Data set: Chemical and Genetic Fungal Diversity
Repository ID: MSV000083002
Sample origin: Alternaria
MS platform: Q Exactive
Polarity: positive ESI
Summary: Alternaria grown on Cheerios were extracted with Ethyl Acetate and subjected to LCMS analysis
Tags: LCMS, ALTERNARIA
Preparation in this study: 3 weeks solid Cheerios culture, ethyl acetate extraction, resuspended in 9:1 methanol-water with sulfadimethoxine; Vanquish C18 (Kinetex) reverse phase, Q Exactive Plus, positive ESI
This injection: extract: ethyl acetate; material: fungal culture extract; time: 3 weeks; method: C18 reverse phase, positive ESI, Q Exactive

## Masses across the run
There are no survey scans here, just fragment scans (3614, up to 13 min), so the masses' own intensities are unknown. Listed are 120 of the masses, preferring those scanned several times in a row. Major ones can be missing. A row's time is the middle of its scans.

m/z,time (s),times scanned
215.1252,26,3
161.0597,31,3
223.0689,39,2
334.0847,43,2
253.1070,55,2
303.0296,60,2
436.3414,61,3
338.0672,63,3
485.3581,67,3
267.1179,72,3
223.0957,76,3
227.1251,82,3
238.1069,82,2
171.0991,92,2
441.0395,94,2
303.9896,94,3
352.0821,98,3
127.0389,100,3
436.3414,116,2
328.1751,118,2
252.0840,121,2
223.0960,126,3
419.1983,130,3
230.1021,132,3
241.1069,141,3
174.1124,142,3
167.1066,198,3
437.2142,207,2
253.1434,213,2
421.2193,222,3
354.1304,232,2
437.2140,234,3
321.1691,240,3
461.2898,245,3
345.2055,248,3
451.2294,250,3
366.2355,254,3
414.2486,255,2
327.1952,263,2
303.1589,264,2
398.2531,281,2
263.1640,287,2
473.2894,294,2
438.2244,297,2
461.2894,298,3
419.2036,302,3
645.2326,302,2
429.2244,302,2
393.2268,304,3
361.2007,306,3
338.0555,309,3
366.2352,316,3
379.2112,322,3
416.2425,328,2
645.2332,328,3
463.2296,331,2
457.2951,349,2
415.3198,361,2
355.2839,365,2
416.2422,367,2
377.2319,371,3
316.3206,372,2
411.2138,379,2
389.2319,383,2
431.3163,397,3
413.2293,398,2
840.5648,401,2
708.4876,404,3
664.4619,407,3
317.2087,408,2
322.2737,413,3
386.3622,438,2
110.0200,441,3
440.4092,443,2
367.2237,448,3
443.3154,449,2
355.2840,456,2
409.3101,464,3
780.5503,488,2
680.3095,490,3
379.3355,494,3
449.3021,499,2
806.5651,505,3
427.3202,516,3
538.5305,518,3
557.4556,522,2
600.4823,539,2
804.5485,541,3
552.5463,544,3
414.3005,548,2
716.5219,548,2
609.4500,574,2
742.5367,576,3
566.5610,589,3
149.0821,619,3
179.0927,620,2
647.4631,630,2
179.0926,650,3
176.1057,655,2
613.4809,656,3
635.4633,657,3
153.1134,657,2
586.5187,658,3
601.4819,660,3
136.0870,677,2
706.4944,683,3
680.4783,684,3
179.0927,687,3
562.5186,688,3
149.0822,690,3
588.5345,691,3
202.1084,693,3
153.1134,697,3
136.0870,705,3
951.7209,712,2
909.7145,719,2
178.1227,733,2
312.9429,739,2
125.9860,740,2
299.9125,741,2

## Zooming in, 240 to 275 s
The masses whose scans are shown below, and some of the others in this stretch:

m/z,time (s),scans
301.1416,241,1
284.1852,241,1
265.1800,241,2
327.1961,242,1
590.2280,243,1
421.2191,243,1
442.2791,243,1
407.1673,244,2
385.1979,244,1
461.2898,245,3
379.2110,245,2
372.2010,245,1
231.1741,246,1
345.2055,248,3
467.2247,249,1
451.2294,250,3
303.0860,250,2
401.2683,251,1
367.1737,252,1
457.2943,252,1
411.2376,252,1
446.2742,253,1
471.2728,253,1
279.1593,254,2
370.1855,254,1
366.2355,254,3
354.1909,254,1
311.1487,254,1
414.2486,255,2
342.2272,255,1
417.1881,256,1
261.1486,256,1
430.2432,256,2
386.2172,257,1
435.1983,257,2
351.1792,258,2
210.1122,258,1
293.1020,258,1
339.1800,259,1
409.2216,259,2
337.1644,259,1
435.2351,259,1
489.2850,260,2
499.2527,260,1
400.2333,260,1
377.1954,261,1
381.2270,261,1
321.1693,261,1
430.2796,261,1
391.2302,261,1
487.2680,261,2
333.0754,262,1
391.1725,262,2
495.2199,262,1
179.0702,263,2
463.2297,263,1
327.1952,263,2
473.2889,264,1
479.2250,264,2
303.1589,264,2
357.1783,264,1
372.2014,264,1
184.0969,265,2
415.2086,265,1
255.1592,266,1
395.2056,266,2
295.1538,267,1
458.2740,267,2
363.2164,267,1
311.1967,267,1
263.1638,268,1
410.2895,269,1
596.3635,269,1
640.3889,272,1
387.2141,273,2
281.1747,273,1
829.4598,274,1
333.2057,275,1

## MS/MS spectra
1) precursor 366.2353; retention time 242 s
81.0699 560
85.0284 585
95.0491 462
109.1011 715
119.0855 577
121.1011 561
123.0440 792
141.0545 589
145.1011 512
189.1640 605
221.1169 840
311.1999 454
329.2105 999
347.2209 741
Likely formula C21H32O5 ([M+H]+, ion C21H33O5+). The selected precursor is its M+1 isotope peak. (p = 0.85)

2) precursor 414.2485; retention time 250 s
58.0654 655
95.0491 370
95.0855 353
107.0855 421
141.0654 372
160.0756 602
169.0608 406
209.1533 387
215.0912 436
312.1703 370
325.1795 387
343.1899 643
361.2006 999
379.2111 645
The ion is C21H36NO7+. (p = 1.00).
Peak assignments:
- 379.2111: C21H31O6+
- 361.2006: C21H29O5+
- 343.1899: C21H27O4+
- 325.1795: C21H25O3+
- 215.0912: C10H15O5+
- 209.1533: C13H21O2+
- 160.0756: C10H10NO+
- 107.0855: C8H11+
- 95.0855: C7H11+
- 95.0491: C6H7O+

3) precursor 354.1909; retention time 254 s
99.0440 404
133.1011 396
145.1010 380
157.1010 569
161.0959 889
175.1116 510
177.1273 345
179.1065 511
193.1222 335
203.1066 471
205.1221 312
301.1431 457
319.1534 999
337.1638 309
Likely formula C18H24O6 ([M+NH4]+, ion C18H28NO6+). (p = 0.97).
Peak assignments:
- 337.1638: C18H25O6+
- 319.1534: C18H23O5+
- 301.1431: C18H21O4+
- 205.1221: C13H17O2+
- 203.1066: C13H15O2+
- 193.1222: C12H17O2+
- 179.1065: C11H15O2+
- 177.1273: C12H17O+
- 175.1116: C12H15O+
- 161.0959: C11H13O+
- 157.1010: C12H13+
- 145.1010: C11H13+
- 133.1011: C10H13+
- 99.0440: C5H7O2+

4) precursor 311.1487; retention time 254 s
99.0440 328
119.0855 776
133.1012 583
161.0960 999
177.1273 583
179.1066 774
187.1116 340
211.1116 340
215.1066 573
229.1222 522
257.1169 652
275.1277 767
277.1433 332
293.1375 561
Likely formula C16H22O6 ([M+H]+, ion C16H23O6+). (p = 0.84).
Peak assignments:
- 293.1375: C16H21O5+
- 275.1277: C16H19O4+
- 257.1169: C16H17O3+
- 229.1222: C15H17O2+
- 215.1066: C14H15O2+
- 211.1116: C15H15O+
- 187.1116: C13H15O+
- 179.1066: C11H15O2+
- 177.1273: C12H17O+
- 161.0960: C11H13O+
- 133.1012: C10H13+
- 119.0855: C9H11+
- 99.0440: C5H7O2+

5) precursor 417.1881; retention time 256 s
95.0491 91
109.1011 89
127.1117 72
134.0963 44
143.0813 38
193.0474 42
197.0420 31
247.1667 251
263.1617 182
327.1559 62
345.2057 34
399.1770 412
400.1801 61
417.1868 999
Likely formula C21H30O7 ([M+Na]+, ion C21H30NaO7+). (p = 0.93).
Peak assignments:
- 417.1868: precursor
- 399.1770: C21H28NaO6+
- 327.1559: C18H24NaO4+
- 263.1617: C14H24NaO3+
- 247.1667: C14H24NaO2+
- 197.0420: C7H10NaO5+
- 193.0474: C8H10NaO4+
- 127.1117: C8H15O+
- 109.1011: C8H13+
- 95.0491: C6H7O+

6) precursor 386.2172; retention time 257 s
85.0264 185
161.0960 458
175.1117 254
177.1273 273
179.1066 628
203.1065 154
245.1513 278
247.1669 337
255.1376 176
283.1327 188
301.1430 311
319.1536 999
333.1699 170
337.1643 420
Likely formula C19H28O7 ([M+NH4]+, ion C19H32NO7+). (p = 0.97).
Peak assignments:
- 337.1643: C18H25O6+
- 333.1699: C19H25O5+
- 319.1536: C18H23O5+
- 301.1430: C18H21O4+
- 283.1327: C18H19O3+
- 255.1376: C17H19O2+
- 203.1065: C13H15O2+
- 179.1066: C11H15O2+
- 177.1273: C12H17O+
- 175.1117: C12H15O+
- 161.0960: C11H13O+

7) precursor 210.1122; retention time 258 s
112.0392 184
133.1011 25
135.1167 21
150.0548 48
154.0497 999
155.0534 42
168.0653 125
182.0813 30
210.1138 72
Likely formula C11H15NO3 ([M+H]+, ion C11H16NO3+). (p = 0.88).
Peak assignments:
- 210.1138: precursor
- 168.0653: C8H10NO3+
- 154.0497: C7H8NO3+
- 150.0548: C8H8NO2+
- 112.0392: C5H6NO2+

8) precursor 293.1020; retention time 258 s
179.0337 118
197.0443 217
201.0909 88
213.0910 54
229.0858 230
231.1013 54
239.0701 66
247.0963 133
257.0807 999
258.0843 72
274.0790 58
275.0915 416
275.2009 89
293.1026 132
C15H16O6, [M+H]+: Altenuene or an isomer (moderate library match). COc1cc(O)c2c(c1)C1=CC(O)C(O)CC1(C)OC2=O.
Peak assignments:
- 293.1026: precursor
- 275.0915: C15H15O5+
- 257.0807: C15H13O4+
- 247.0963: C14H15O4+
- 239.0701: C15H11O3+
- 231.1013: C14H15O3+
- 229.0858: C14H13O3+
- 213.0910: C14H13O2+

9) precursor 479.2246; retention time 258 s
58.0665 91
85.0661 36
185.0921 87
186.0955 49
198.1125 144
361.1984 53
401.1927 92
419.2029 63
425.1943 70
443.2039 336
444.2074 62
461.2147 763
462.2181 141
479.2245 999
Likely formula C23H36O9 ([M+Na]+, ion C23H36NaO9+). (p = 0.92).
Peak assignments:
- 479.2245: precursor
- 461.2147: C23H34NaO8+
- 419.2029: C21H32NaO7+
- 401.1927: C21H30NaO6+
- 361.1984: C19H30NaO5+

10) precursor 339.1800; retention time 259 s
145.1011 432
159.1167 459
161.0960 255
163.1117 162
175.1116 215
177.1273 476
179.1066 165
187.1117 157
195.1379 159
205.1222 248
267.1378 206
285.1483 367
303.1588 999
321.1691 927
Ion formula probably C18H27O6+. (p = 0.83).
Peak assignments:
- 321.1691: C18H25O5+
- 303.1588: C18H23O4+
- 285.1483: C18H21O3+
- 267.1378: C18H19O2+
- 205.1222: C13H17O2+
- 195.1379: C12H19O2+
- 187.1117: C13H15O+
- 179.1066: C11H15O2+
- 177.1273: C12H17O+
- 175.1116: C12H15O+
- 163.1117: C11H15O+
- 161.0960: C11H13O+
- 159.1167: C12H15+
- 145.1011: C11H13+

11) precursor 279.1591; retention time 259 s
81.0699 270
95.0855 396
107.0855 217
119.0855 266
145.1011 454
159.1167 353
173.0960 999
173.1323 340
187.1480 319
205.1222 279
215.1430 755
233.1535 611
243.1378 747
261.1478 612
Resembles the [M+H]+ spectrum of parthenolide (C=C1C(=O)OC2C1CCC(C)=CCCC1(C)OC21, m/z 249.1485); the precursor differs by +CH2O. So [M+H]+ of C16H22O4. The link is tentative.
Peak assignments:
- 261.1478: C16H21O3+
- 243.1378: C16H19O2+
- 233.1535: C15H21O2+
- 215.1430: C15H19O+
- 205.1222: C13H17O2+
- 187.1480: C14H19+
- 173.0960: C12H13O+
- 159.1167: C12H15+
- 145.1011: C11H13+
- 119.0855: C9H11+
- 107.0855: C8H11+
- 95.0855: C7H11+
- 81.0699: C6H9+

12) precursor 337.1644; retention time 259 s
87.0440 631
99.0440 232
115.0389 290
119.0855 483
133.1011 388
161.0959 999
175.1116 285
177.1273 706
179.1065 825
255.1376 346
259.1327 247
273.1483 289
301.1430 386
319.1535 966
The ion is C18H25O6+. (p = 0.99).
Peak assignments:
- 319.1535: C18H23O5+
- 301.1430: C18H21O4+
- 273.1483: C17H21O3+
- 259.1327: C16H19O3+
- 255.1376: C17H19O2+
- 179.1065: C11H15O2+
- 177.1273: C12H17O+
- 175.1116: C12H15O+
- 161.0959: C11H13O+
- 133.1011: C10H13+
- 119.0855: C9H11+
- 115.0389: C5H7O3+
- 99.0440: C5H7O2+
- 87.0440: C4H7O2+

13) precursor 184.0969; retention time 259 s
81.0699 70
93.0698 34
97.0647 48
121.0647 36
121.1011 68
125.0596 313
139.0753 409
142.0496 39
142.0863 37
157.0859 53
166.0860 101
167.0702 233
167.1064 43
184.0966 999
Likely formula C9H13NO3 ([M+H]+, ion C9H14NO3+). (p = 0.91).
Peak assignments:
- 184.0966: precursor
- 167.0702: C9H11O3+
- 166.0860: C9H12NO2+
- 157.0859: C8H13O3+
- 142.0863: C7H12NO2+
- 142.0496: C6H8NO3+
- 139.0753: C8H11O2+
- 125.0596: C7H9O2+
- 121.0647: C8H9O+
- 97.0647: C6H9O+
- 93.0698: C7H9+
- 81.0699: C6H9+
Structure candidates for C9H13NO3 [M+H]+, most likely first:
- 3-Aipta, CC(=O)C1=C(O)C(C(C)C)NC1=O 15%
- not listed 85%

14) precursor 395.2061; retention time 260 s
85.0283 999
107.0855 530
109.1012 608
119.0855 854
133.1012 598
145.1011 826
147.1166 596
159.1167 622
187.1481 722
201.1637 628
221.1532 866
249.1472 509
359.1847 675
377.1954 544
The ion is C21H31O7+. (p = 0.98).
Peak assignments:
- 377.1954: C21H29O6+
- 359.1847: C21H27O5+
- 221.1532: C14H21O2+
- 201.1637: C15H21+
- 187.1481: C14H19+
- 159.1167: C12H15+
- 147.1166: C11H15+
- 145.1011: C11H13+
- 133.1012: C10H13+
- 119.0855: C9H11+
- 109.1012: C8H13+
- 107.0855: C8H11+
- 85.0283: C4H5O2+

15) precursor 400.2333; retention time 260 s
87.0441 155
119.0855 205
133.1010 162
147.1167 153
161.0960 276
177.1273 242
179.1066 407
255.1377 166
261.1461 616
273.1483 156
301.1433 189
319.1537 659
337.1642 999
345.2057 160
Likely formula C20H30O7 ([M+NH4]+, ion C20H34NO7+). (p = 0.93).
Peak assignments:
- 337.1642: C18H25O6+
- 319.1537: C18H23O5+
- 301.1433: C18H21O4+
- 273.1483: C17H21O3+
- 255.1377: C17H19O2+
- 179.1066: C11H15O2+
- 177.1273: C12H17O+
- 161.0960: C11H13O+
- 147.1167: C11H15+
- 133.1010: C10H13+
- 119.0855: C9H11+
- 87.0441: C4H7O2+

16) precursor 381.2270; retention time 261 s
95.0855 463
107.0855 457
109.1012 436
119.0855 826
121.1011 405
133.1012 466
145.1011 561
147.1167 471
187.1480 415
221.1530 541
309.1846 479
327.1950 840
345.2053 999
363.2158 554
The ion is C21H33O6+. (p = 0.99). Class: Prenol lipids.
Peak assignments:
- 363.2158: C21H31O5+
- 345.2053: C21H29O4+
- 327.1950: C21H27O3+
- 309.1846: C21H25O2+
- 221.1530: C14H21O2+
- 187.1480: C14H19+
- 147.1167: C11H15+
- 145.1011: C11H13+
- 133.1012: C10H13+
- 119.0855: C9H11+
- 109.1012: C8H13+
- 107.0855: C8H11+
- 95.0855: C7H11+

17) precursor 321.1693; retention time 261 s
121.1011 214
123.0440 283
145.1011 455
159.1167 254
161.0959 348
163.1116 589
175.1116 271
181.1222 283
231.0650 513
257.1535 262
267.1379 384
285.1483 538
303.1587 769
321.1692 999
The ion is C18H25O5+. (p = 1.00).
Peak assignments:
- 321.1692: precursor
- 303.1587: C18H23O4+
- 285.1483: C18H21O3+
- 267.1379: C18H19O2+
- 257.1535: C17H21O2+
- 181.1222: C11H17O2+
- 175.1116: C12H15O+
- 163.1116: C11H15O+
- 161.0959: C11H13O+
- 159.1167: C12H15+
- 145.1011: C11H13+
- 123.0440: C7H7O2+

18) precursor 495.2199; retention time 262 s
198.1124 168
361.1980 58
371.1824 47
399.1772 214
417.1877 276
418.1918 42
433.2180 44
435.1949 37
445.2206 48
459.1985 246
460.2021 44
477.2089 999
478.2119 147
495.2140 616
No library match. No formula scored well. Precursor loses H2O to 477.2089, 2 H2O to 459.1985.

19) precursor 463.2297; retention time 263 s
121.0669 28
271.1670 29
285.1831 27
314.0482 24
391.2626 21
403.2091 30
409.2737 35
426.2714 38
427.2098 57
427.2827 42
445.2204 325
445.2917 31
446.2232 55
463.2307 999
Likely formula C23H36O8 ([M+Na]+, ion C23H36NaO8+). (p = 0.97).
Peak assignments:
- 463.2307: precursor
- 445.2204: C23H34NaO7+
- 403.2091: C21H32NaO6+
- 285.1831: C17H26NaO2+
- 271.1670: C16H24NaO2+

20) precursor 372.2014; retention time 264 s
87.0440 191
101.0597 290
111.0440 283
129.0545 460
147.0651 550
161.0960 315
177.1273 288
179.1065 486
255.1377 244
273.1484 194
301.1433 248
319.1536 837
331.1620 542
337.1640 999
The ion is C18H30NO7+. (p = 0.99).
Peak assignments:
- 337.1640: C18H25O6+
- 331.1620: C15H25NO7+•
- 319.1536: C18H23O5+
- 301.1433: C18H21O4+
- 273.1484: C17H21O3+
- 255.1377: C17H19O2+
- 179.1065: C11H15O2+
- 177.1273: C12H17O+
- 161.0960: C11H13O+
- 147.0651: C6H11O4+
- 129.0545: C6H9O3+
- 111.0440: C6H7O2+
- 101.0597: C5H9O2+
- 87.0440: C4H7O2+

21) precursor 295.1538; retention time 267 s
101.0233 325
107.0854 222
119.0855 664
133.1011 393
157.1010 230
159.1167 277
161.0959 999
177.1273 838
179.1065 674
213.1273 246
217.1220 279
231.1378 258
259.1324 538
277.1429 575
The ion is C16H23O5+. (p = 1.00).
Peak assignments:
- 277.1429: C16H21O4+
- 259.1324: C16H19O3+
- 231.1378: C15H19O2+
- 217.1220: C14H17O2+
- 213.1273: C15H17O+
- 179.1065: C11H15O2+
- 177.1273: C12H17O+
- 161.0959: C11H13O+
- 159.1167: C12H15+
- 157.1010: C12H13+
- 133.1011: C10H13+
- 119.0855: C9H11+
- 107.0854: C8H11+
- 101.0233: C4H5O3+

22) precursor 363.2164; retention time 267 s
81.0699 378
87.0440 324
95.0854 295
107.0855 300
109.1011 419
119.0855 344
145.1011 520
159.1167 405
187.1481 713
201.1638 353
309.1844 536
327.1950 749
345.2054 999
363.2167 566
The ion is C21H31O5+. (p = 1.00).
Peak assignments:
- 363.2167: precursor
- 345.2054: C21H29O4+
- 327.1950: C21H27O3+
- 309.1844: C21H25O2+
- 201.1638: C15H21+
- 187.1481: C14H19+
- 159.1167: C12H15+
- 145.1011: C11H13+
- 119.0855: C9H11+
- 109.1011: C8H13+
- 107.0855: C8H11+
- 95.0854: C7H11+
- 87.0440: C4H7O2+
- 81.0699: C6H9+

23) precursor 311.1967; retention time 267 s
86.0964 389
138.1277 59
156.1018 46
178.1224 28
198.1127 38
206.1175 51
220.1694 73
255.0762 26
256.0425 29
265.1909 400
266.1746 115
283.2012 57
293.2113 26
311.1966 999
The ion is C16H27N2O4+. (p = 0.93).
Peak assignments:
- 311.1966: precursor
- 283.2012: C15H27N2O3+
- 266.1746: C15H24NO3+
- 265.1909: C15H25N2O2+
- 220.1694: C14H22NO+
- 206.1175: C12H16NO2+
- 198.1127: C10H16NO3+
- 178.1224: C11H16NO+
- 156.1018: C8H14NO2+
- 138.1277: C9H16N+
- 86.0964: C5H12N+

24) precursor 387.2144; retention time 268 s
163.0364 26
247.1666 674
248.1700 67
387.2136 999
Likely formula C21H32O5 ([M+Na]+, ion C21H32NaO5+). (p = 0.98).
Peak assignments:
- 387.2136: precursor
- 247.1666: C14H24NaO2+
Structure candidates for C21H32O5 [M+Na]+, most likely first:
- Talarolutin B, CC1CC(=O)C2=C(O1)OC1(C)CCC3C(C)(C)C(O)CC(O)C3(C)C1C2 22%
- Tricycloalternarene 6a, CC(CCC(O)C(C)(C)O)C1=CCC2(C)OC3=C(CC12)C(=O)CCC3O 11%
- Tricycloalternarene E, CC(CO)CCCC(C)C1=CCC2(C)OC3=C(CC12O)C(=O)C(O)CC3 11%
- Tricycloalternarene 6b, CC(CCC(O)C(C)(C)O)C1=CCC2(C)OC3=C(CC12)C(=O)C(O)CC3 8%
- not listed 48%

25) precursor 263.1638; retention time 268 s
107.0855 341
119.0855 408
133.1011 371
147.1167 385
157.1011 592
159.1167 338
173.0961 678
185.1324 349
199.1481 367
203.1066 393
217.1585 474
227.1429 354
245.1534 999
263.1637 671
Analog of parthenolide (C=C1C(=O)OC2C1CCC(C)=CCCC1(C)OC21); mass difference +14.0157, +CH2. That gives C16H22O3 ([M+H]+). Suggests one more CH2 (methylated form or homolog). The formula is firmer than the structure.
Peak assignments:
- 263.1637: precursor
- 245.1534: C16H21O2+
- 227.1429: C16H19O+
- 217.1585: C15H21O+
- 203.1066: C13H15O2+
- 199.1481: C15H19+
- 185.1324: C14H17+
- 173.0961: C12H13O+
- 159.1167: C12H15+
- 157.1011: C12H13+
- 147.1167: C11H15+
- 133.1011: C10H13+
- 119.0855: C9H11+
- 107.0855: C8H11+

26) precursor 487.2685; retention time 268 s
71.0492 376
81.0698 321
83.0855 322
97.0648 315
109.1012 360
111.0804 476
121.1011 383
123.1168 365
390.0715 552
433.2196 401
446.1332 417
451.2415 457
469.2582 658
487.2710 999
The ion is C28H39O7+. (p = 0.99).
Peak assignments:
- 487.2710: precursor
- 469.2582: C28H37O6+
- 123.1168: C9H15+
- 111.0804: C7H11O+
- 109.1012: C8H13+
- 97.0648: C6H9O+
- 83.0855: C6H11+
- 81.0698: C6H9+
- 71.0492: C4H7O+

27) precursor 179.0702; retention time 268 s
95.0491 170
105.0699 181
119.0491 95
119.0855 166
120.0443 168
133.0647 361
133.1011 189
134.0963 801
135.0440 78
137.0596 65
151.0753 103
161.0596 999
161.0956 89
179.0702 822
Likely formula C10H10O3 ([M+H]+, ion C10H11O3+). (p = 0.95).
Peak assignments:
- 179.0702: precursor
- 161.0596: C10H9O2+
- 151.0753: C9H11O2+
- 137.0596: C8H9O2+
- 135.0440: C8H7O2+
- 133.0647: C9H9O+
- 119.0491: C8H7O+
- 105.0699: C8H9+
- 95.0491: C6H7O+

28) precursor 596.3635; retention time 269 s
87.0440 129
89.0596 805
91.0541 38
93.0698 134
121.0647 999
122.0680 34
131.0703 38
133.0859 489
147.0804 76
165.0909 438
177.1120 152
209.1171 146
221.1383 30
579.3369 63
[M+NH4]+ of C28H50O12, probably OCCOCCOCCOCCOCCOCCOCCOCCOCCOCCOCCOc1ccccc1. (p = 0.77). Class: Phenol ethers.
Peak assignments:
- 579.3369: C28H51O12+
- 209.1171: C12H17O3+ from *CCOCCOCCOc1ccccc1
- 177.1120: C8H17O4+ from *CCOCCOCCOCCO
- 165.0909: C10H13O2+ from *CCOCCOc1ccccc1
- 147.0804: C10H11O+
- 133.0859: C6H13O3+ from *CCOCCOCCO
- 121.0647: C8H9O+ from *CCOc1ccccc1
- 93.0698: C7H9+
- 89.0596: C4H9O2+ from *CCOCCO
- 87.0440: C4H7O2+
Structure candidates for C28H50O12 [M+NH4]+, most likely first:
- OCCOCCOCCOCCOCCOCCOCCOCCOCCOCCOCCOc1ccccc1 77%
- not listed 23%

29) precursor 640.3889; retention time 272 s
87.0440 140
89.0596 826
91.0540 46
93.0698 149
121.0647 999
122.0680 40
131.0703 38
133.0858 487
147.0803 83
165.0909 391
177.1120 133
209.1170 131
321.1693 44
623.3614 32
[M+NH4]+ of C30H54O13, probably OCCOCCOCCOCCOCCOCCOCCOCCOCCOCCOCCOCCOc1ccccc1. (p = 0.75). Class: Phenol ethers.
Peak assignments:
- 321.1693: C18H25O5+
- 209.1170: C12H17O3+ from *CCOCCOCCOc1ccccc1
- 177.1120: C8H17O4+ from *CCOCCOCCOCCO
- 165.0909: C10H13O2+ from *CCOCCOc1ccccc1
- 147.0803: C10H11O+
- 133.0858: C6H13O3+ from *CCOCCOCCO
- 121.0647: C8H9O+ from *CCOc1ccccc1
- 93.0698: C7H9+
- 91.0540: C7H7+
- 89.0596: C4H9O2+ from *CCOCCO
- 87.0440: C4H7O2+
Structure candidates for C30H54O13 [M+NH4]+, most likely first:
- OCCOCCOCCOCCOCCOCCOCCOCCOCCOCCOCCOCCOc1ccccc1 75%
- not listed 25%

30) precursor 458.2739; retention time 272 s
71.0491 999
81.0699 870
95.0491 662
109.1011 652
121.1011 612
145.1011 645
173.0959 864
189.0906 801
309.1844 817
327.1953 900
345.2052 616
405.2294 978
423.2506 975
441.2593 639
Comes out with scan 19, and together they fit one molecule, C23H36O8, as [M+Na]+ there and [M+NH4]+ here. That would make the ion C23H40NO8+.
Peak assignments:
- 345.2052: C21H29O4+
- 327.1953: C21H27O3+
- 309.1844: C21H25O2+
- 189.0906: C12H13O2+
- 173.0959: C12H13O+
- 145.1011: C11H13+
- 109.1011: C8H13+
- 95.0491: C6H7O+
- 81.0699: C6H9+
- 71.0491: C4H7O+

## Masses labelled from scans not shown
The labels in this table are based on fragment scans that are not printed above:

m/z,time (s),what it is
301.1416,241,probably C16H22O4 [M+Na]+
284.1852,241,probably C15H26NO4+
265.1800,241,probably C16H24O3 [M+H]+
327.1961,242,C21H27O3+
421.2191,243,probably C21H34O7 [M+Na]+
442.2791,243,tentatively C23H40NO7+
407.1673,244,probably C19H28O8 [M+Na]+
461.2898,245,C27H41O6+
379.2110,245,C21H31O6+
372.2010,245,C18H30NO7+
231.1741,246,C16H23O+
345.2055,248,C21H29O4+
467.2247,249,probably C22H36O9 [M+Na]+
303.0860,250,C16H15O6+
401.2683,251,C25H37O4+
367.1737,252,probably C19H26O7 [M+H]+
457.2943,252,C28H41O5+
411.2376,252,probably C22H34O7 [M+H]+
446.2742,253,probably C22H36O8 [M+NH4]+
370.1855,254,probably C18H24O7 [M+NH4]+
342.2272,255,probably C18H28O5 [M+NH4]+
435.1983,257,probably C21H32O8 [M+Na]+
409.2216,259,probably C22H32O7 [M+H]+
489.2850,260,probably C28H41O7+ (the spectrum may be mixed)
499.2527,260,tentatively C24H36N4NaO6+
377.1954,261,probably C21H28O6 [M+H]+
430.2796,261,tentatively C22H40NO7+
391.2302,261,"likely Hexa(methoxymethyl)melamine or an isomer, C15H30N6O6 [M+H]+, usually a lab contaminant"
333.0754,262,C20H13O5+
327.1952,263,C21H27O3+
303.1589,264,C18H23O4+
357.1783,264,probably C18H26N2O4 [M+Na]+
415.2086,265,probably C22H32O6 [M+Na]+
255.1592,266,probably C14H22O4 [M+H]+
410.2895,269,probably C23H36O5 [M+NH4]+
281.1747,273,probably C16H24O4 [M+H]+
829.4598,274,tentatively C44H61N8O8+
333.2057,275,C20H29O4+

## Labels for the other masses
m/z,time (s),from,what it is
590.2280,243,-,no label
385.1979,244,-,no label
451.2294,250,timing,probably [M+Na]+ of the molecule that gives 446.2742 (C22H36O8)
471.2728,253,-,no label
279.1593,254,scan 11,probably C16H22O4 [M+H]+
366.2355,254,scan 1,perhaps an isotope peak of C21H33O5+
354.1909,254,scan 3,probably C18H24O6 [M+NH4]+
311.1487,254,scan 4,probably C16H22O6 [M+H]+
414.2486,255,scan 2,C21H36NO7+
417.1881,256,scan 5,probably C21H30O7 [M+Na]+
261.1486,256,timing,probably [M+H-H2O]+ of the molecule that gives 279.1593 (C16H22O4)
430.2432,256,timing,probably [M+NH4]+ of the molecule that gives 435.1983 (C21H32O8)
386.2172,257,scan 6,probably C19H28O7 [M+NH4]+
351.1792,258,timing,probably [M+H-H2O]+ of the molecule that gives 386.2172 (C19H28O7)
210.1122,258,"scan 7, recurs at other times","probably C11H15NO3 [M+H]+ (perhaps background, or a peak's tail)"
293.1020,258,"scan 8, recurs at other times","tentatively Altenuene or an isomer, C15H16O6 [M+H]+ (perhaps background, or a peak's tail)"
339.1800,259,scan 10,tentatively C18H27O6+
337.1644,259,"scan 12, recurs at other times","C18H25O6+ (perhaps background, or a peak's tail)"
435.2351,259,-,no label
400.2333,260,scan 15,probably C20H30O7 [M+NH4]+
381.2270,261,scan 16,C21H33O6+
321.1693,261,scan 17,C18H25O5+
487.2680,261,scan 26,C28H39O7+
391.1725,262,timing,probably [M+Na]+ of the molecule that gives 386.2172 (C19H28O7)
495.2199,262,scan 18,no label
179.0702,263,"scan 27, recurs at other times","probably C10H10O3 [M+H]+ (perhaps background, or a peak's tail)"
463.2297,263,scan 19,probably C23H36O8 [M+Na]+
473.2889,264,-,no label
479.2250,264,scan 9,probably C23H36O9 [M+Na]+
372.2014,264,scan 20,C18H30NO7+
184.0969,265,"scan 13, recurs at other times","probably C9H13NO3 [M+H]+ (perhaps background, or a peak's tail)"
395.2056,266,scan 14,C21H31O7+
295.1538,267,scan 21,C16H23O5+
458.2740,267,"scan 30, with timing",probably [M+NH4]+ of the molecule that gives 463.2297 (C23H36O8)
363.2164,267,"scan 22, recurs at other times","C21H31O5+ (perhaps background, or a peak's tail)"
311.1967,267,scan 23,C16H27N2O4+
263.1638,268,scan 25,probably C16H22O3 [M+H]+
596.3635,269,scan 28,"likely OCCOCCOCCOCCOCCOCCOCCOCCOCCOCCOCCOc1ccccc1, C28H50O12 [M+NH4]+, usually a lab contaminant"
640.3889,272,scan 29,"likely OCCOCCOCCOCCOCCOCCOCCOCCOCCOCCOCCOCCOc1ccccc1, C30H54O13 [M+NH4]+, usually a lab contaminant"
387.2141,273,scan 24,probably C21H32O5 [M+Na]+

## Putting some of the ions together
- At 253 s, 2 masses probably come from one molecule, C22H36O8: 446.2742 [M+NH4]+ and 451.2294 [M+Na]+.
- At 254 s, 2 masses probably come from one molecule, C16H22O4: 279.1593 [M+H]+ and 261.1486 [M+H-H2O]+.
- At 257 s, 3 masses probably come from one molecule, C19H28O7: 386.2172 [M+NH4]+, 391.1725 [M+Na]+ and 351.1792 [M+H-H2O]+.
- At 257 s, 2 masses probably come from one molecule, C21H32O8: 435.1983 [M+Na]+ and 430.2432 [M+NH4]+.
- At 263 s, 2 masses probably come from one molecule, C23H36O8: 463.2297 [M+Na]+ and 458.2740 [M+NH4]+.